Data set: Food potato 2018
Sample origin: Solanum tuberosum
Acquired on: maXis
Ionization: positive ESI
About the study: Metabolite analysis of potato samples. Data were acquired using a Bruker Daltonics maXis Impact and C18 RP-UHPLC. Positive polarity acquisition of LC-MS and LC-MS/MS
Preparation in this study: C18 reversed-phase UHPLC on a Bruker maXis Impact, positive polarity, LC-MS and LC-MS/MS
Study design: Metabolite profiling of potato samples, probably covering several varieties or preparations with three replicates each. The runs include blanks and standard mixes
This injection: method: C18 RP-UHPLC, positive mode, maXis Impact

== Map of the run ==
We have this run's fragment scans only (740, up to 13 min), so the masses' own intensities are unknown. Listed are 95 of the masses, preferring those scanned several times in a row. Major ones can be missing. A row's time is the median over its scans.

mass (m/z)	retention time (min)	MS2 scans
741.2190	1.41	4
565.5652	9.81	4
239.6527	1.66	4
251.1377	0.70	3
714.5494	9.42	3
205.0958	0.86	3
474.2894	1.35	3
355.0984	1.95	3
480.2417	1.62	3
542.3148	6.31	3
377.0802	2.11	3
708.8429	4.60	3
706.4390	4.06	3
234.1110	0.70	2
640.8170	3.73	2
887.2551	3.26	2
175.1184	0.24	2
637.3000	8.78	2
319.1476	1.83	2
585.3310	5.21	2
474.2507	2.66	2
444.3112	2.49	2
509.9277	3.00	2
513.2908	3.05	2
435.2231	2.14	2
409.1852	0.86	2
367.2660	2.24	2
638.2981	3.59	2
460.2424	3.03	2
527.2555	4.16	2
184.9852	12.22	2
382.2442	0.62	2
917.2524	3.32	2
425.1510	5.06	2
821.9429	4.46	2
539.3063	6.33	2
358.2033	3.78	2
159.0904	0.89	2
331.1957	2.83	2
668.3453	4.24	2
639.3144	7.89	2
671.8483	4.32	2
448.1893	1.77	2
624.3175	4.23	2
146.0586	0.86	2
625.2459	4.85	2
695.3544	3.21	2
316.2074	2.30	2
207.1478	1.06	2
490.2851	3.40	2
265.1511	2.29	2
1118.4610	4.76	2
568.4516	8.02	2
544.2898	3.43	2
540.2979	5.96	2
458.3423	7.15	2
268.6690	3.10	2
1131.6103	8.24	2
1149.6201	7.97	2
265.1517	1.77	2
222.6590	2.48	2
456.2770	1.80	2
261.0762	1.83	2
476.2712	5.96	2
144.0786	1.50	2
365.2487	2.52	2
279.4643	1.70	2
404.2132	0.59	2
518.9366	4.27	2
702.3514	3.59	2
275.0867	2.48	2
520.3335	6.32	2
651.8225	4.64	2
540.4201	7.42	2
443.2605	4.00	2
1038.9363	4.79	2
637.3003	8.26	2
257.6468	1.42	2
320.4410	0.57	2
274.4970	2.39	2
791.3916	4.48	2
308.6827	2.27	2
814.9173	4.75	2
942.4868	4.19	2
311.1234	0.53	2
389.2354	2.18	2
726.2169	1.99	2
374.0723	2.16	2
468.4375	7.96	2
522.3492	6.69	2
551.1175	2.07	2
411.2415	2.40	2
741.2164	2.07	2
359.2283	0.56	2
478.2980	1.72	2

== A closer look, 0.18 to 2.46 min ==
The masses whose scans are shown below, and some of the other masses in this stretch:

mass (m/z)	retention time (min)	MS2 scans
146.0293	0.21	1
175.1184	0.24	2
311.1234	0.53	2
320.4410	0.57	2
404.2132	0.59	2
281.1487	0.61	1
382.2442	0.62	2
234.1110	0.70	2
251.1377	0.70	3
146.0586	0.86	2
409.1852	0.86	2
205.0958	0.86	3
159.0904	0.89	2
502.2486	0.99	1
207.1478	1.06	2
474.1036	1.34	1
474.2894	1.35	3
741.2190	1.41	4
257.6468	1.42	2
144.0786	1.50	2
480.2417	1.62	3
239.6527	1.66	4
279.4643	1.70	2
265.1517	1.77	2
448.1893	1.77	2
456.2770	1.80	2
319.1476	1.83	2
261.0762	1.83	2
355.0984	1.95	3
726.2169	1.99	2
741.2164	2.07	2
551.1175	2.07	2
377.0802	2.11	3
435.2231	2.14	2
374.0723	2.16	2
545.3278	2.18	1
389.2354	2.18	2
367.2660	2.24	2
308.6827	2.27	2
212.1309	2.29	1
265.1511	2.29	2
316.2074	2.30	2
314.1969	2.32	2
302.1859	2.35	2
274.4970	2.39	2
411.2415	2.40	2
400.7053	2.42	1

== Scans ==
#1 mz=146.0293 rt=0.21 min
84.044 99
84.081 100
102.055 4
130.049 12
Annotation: No annotation.

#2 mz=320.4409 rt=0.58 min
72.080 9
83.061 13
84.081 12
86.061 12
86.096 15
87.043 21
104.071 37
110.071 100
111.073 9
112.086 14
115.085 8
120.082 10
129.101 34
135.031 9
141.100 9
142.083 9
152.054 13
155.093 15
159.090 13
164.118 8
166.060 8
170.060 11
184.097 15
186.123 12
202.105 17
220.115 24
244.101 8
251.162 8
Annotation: By mass alone: 115.085 C5H11N2O+, 87.043 C4H7O2+, 86.096 C5H12N+, 84.081 C5H10N+, 83.061 C4H7N2+, 72.080 C4H10N+. Often a marker: 86.096 (leucine or isoleucine immonium); isomers are possible.

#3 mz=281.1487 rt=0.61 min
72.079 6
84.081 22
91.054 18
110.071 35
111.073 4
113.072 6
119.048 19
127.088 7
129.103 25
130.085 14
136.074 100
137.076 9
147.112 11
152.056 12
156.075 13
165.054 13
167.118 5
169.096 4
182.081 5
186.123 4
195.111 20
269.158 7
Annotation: C14H21N2O4+; most likely C14H20N2O4 as [M+H]+. No structure assigned. Class: Carboxylic acids and derivatives.
Possible structures for C14H20N2O4 [M+H]+ (probability): Val-Tyr, CC(C)C(N)C(=O)NC(Cc1ccc(O)cc1)C(=O)O, p=10% | 2-(5-aminopentanoylamino)-3-(4-hydroxyphenyl)propanoic acid, NCCCCC(=O)NC(Cc1ccc(O)cc1)C(=O)O, p=6% | CCCC(N)C(=O)NC(Cc1ccc(O)cc1)C(=O)O, p=3% | something else, p=81%
Assigned peaks: 195.111: C10H15N2O2+ (C4H6O2 lost) | 169.096: C8H13N2O2+ | 167.118: C9H15N2O+ | 165.054: C9H9O3+ | 147.112: C6H15N2O2+ | 130.085: C6H12NO2+ | 119.048: C8H7O+ | 91.054: C7H7+ | 84.081: C5H10N+ | 72.079: C4H10N+

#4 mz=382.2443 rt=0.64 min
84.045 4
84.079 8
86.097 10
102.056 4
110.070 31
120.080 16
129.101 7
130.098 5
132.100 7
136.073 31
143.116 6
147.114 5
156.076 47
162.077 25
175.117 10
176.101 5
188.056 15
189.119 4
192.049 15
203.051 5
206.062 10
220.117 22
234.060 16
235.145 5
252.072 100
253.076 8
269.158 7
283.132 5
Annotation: Composition C18H32N5O4+; not identified further. Class: Polypeptides.
Assigned peaks: 269.158: C12H21N4O3+ | 220.117: C10H14N5O+ | 192.049: C7H6N5O2+ | 176.101: C6H14N3O3+ | 175.117: C6H15N4O2+ | 162.077: C7H8N5+ | 156.076: C6H10N3O2+ | 143.116: C7H15N2O+ | 132.100: C6H14NO2+ | 110.070: C5H8N3+ | 84.079: C5H10N+

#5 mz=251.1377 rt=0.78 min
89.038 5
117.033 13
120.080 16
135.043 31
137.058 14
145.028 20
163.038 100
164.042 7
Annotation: [M+H]+ of C13H18N2O3, probably Caffeoyl putrescin, NCCCCNC(=O)C=Cc1ccc(O)c(O)c1.
Possible structures for C13H18N2O3 [M+H]+ (probability): Caffeoyl putrescin, NCCCCNC(=O)C=Cc1ccc(O)c(O)c1, p=87% | something else, p=13%
Assigned peaks: 163.038: C9H7O3+ caffeoyl acylium | 137.058: C8H9O2+ | 135.043: C8H7O2+ | 117.033: C8H5O+ | 89.038: C7H5+

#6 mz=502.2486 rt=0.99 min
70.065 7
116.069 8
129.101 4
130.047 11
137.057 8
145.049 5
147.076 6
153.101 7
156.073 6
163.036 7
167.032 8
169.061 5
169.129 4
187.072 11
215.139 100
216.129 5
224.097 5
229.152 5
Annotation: By mass alone: 116.069 C5H10NO2+, 70.065 C4H8N+.

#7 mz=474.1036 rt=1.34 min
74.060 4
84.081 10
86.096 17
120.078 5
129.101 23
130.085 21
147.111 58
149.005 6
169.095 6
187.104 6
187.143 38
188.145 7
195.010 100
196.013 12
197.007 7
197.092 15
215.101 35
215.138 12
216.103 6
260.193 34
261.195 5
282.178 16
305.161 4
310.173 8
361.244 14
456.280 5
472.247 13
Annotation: By mass alone: 86.096 C5H12N+, 84.081 C5H10N+. Often a marker: 86.096 (leucine or isoleucine immonium); isomers are possible.

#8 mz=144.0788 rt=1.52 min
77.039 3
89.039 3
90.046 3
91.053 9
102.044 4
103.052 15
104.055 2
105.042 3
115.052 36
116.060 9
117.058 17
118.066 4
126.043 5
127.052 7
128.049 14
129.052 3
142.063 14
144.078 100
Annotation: Precursor loses NH3 to 127.052. By mass alone: 128.049 C9H6N+, 77.039 C6H5+.

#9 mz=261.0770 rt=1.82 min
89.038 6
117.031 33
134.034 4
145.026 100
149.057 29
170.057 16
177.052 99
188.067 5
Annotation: Ranked ion formulas (unconfirmed): C11H17O5S+, score 0.29.

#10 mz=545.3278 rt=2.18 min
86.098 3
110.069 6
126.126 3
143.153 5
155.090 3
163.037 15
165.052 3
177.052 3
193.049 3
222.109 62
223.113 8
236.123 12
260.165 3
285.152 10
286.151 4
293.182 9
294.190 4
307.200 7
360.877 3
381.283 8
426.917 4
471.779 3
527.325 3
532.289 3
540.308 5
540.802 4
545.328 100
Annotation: Ion formula probably C29H45N4O6+.
Assigned peaks: 545.328: C29H45N4O6+ (precursor) | 381.283: C20H37N4O3+ | 307.200: C17H27N2O3+ | 294.190: C13H28NO6+ | 293.182: C16H25N2O3+ | 286.151: C16H20N3O2+ | 285.152: C12H21N4O4+ | 236.123: C8H18N3O5+ | 165.052: C9H9O3+ | 163.037: C9H7O3+ | 143.153: C8H19N2+ | 126.126: C8H16N+ | 110.069: C5H8N3+

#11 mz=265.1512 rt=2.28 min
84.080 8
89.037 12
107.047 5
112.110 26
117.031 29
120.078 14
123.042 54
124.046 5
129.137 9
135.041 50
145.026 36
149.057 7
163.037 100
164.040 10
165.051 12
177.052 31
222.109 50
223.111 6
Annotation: C14H21N2O3+; most likely C14H20N2O3 as [M+H]+. No structure assigned.
Possible structures for C14H20N2O3 [M+H]+ (probability): N-(5-aminopentyl)-3-(3,4-dihydroxyphenyl)prop-2-enamide, NCCCCCNC(=O)C=Cc1ccc(O)c(O)c1 (in silico), p=15% | something else, p=85%
Assigned peaks: 222.109: C12H16NO3+ (C2H5N lost) | 177.052: C10H9O3+ (C4H12N2 lost) | 163.037: C9H7O3+ | 145.026: C9H5O2+ | 129.137: C7H17N2+ | 123.042: C7H7O2+ | 117.031: C8H5O+ | 112.110: C7H14N+ | 107.047: C7H7O+ | 89.037: C7H5+ | 84.080: C5H10N+

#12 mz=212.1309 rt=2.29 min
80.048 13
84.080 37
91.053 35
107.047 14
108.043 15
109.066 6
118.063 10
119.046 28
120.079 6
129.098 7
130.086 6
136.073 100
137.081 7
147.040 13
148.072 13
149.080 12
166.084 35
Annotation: No confident match or formula.

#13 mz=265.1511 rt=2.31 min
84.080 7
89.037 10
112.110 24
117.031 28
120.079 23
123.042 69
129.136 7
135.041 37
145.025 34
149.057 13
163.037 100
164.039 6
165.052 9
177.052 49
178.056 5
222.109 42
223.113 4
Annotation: C14H21N2O3+; most likely C14H20N2O3 as [M+H]+. No structure assigned.
Possible structures for C14H20N2O3 [M+H]+ (probability): N-(5-aminopentyl)-3-(3,4-dihydroxyphenyl)prop-2-enamide, NCCCCCNC(=O)C=Cc1ccc(O)c(O)c1 (in silico), p=15% | something else, p=85%
Assigned peaks: 222.109: C12H16NO3+ (C2H5N lost) | 177.052: C10H9O3+ (C4H12N2 lost) | 165.052: C9H9O3+ | 163.037: C9H7O3+ | 149.057: C9H9O2+ | 123.042: C7H7O2+ | 117.031: C8H5O+ | 112.110: C7H14N+ | 89.037: C7H5+ | 84.080: C5H10N+

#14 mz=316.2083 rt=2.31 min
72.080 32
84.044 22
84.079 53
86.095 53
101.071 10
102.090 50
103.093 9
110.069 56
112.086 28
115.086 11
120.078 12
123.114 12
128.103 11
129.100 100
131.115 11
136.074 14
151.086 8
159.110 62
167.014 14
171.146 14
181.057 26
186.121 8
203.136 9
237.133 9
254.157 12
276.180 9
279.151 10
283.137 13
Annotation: Composition C16H30NO5+; not identified further. A better scan would help confirm this.

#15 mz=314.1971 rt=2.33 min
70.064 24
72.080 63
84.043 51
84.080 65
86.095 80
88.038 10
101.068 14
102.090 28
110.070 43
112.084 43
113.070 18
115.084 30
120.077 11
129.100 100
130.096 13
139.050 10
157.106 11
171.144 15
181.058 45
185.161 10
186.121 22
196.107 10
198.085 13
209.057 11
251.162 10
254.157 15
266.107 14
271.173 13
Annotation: Ion formula probably C16H28NO5+. The call may need more than this one scan.

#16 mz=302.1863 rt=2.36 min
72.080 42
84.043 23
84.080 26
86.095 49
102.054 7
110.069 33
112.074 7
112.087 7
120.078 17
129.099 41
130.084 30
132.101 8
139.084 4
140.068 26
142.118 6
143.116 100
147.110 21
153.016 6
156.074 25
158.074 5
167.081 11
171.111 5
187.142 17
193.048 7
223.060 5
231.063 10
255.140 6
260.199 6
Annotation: By mass alone: 102.054 C4H8NO2+, 86.095 C5H12N+, 84.080 C5H10N+, 72.080 C4H10N+. Often a marker: 86.095 (leucine or isoleucine immonium), 84.080 (lysine or pipecolate immonium); isomers are possible.

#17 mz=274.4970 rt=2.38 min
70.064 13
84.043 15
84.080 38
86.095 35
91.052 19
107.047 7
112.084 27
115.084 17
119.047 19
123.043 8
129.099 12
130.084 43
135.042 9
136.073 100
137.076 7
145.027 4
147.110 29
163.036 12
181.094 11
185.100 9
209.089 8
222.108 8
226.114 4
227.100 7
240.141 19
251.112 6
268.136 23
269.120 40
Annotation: By mass alone: 70.064 C4H8N+.

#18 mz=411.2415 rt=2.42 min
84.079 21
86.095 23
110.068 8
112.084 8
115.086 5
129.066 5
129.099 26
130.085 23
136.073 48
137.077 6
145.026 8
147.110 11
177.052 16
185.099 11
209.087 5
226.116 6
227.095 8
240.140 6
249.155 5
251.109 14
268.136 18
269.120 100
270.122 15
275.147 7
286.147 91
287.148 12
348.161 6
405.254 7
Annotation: By mass alone: 147.110 C6H15N2O2+, 115.086 C5H11N2O+, 86.095 C5H12N+, 84.079 C5H10N+. Often a marker: 86.095 (leucine or isoleucine immonium), 84.079 (lysine or pipecolate immonium); isomers are possible.

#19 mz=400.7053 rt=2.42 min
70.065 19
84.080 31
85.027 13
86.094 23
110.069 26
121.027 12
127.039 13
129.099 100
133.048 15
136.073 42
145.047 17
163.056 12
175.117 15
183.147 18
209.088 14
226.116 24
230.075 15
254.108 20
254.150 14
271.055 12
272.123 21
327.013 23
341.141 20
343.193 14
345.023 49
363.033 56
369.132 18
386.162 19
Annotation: By mass alone: 84.080 C5H10N+, 70.065 C4H8N+. Often a marker: 84.080 (lysine or pipecolate immonium), 70.065 (proline immonium); isomers are possible.

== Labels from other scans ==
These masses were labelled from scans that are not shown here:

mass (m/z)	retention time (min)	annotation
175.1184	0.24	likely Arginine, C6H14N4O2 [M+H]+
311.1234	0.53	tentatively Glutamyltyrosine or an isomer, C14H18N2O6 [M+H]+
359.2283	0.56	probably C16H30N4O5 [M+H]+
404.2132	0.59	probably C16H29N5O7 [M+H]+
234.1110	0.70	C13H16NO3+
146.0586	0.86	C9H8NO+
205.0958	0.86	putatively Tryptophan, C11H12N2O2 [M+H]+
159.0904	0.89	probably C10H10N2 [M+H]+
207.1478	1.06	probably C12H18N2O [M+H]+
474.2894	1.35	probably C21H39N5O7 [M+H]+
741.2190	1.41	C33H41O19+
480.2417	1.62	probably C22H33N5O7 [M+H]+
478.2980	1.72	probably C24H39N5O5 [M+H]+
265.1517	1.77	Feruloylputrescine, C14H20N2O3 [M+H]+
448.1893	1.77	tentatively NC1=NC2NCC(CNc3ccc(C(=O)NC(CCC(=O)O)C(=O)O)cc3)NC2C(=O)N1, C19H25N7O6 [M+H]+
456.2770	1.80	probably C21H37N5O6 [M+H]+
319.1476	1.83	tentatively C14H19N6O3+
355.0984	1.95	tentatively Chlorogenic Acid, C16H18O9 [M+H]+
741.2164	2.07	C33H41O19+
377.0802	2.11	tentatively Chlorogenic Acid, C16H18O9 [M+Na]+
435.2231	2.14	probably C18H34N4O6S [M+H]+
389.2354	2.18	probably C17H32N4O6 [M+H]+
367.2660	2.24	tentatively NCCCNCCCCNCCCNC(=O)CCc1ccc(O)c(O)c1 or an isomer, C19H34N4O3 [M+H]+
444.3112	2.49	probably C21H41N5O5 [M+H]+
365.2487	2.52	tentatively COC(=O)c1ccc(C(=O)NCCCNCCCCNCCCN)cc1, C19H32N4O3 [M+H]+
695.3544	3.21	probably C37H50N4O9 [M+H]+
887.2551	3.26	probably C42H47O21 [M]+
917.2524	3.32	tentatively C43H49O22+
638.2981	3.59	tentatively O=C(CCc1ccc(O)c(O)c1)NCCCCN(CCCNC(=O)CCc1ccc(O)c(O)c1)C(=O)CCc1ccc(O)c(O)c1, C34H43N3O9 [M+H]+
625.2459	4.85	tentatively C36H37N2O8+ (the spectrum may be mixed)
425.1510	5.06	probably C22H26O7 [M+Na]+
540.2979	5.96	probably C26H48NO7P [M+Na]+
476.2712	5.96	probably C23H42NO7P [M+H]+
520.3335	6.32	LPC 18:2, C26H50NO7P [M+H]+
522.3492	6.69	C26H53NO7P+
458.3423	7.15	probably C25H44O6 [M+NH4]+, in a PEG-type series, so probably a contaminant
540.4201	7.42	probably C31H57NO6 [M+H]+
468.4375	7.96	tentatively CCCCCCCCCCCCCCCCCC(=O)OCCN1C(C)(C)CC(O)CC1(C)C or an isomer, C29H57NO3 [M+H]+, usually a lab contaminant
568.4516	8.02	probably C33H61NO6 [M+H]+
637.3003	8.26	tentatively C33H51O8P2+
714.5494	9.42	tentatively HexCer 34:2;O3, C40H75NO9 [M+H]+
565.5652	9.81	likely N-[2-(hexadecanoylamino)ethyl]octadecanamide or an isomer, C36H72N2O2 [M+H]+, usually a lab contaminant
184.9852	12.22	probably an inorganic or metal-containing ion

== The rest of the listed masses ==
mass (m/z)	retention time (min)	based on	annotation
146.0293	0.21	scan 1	no label
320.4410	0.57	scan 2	no label
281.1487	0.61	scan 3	probably C14H20N2O4 [M+H]+
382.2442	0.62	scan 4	C18H32N5O4+
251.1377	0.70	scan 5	likely Caffeoyl putrescin, C13H18N2O3 [M+H]+
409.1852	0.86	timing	probably [2M+H]+ of the molecule that gives 205.0958 (putatively Tryptophan)
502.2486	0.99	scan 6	no label
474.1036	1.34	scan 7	no label
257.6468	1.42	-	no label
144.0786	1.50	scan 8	no label
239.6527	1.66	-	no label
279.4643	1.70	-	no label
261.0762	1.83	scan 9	no label
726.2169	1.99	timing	probably [2M+NH4]+ of the molecule that gives 355.0984 (tentatively Chlorogenic Acid)
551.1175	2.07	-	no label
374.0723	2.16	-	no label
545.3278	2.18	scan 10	tentatively C29H45N4O6+
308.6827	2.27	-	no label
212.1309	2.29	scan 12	no label
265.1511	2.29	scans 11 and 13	probably C14H20N2O3 [M+H]+
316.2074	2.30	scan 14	probably C16H30NO5+
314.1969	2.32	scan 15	tentatively C16H28NO5+
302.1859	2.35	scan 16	no label
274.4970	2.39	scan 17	no label
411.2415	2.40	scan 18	no label
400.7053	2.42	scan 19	no label
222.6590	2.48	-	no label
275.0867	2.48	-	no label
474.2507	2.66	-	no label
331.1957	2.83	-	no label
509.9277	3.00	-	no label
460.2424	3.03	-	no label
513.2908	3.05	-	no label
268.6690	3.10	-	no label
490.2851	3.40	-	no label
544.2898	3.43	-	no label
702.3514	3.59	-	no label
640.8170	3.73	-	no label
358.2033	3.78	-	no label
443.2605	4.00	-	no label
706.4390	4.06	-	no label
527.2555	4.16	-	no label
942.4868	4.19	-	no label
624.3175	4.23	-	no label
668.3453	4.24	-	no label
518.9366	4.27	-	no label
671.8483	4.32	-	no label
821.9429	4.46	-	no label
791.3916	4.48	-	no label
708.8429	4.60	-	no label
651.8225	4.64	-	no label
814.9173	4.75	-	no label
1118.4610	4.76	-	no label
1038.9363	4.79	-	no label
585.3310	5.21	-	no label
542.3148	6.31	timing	probably [M+Na]+ of the molecule that gives 520.3335 (LPC 18:2)
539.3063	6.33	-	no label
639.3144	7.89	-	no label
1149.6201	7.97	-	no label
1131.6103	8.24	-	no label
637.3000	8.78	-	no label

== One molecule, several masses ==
- At 0.86 min, 2 masses probably come from one molecule, putatively Tryptophan (C11H12N2O2): 205.0958 [M+H]+ and 409.1852 [2M+H]+.
- At 1.95 min, 2 masses probably come from one molecule, tentatively Chlorogenic Acid (C16H18O9): 355.0984 [M+H]+ and 726.2169 [2M+NH4]+.
- At 6.32 min, 2 masses probably come from one molecule, LPC 18:2 (C26H50NO7P): 520.3335 [M+H]+ and 542.3148 [M+Na]+.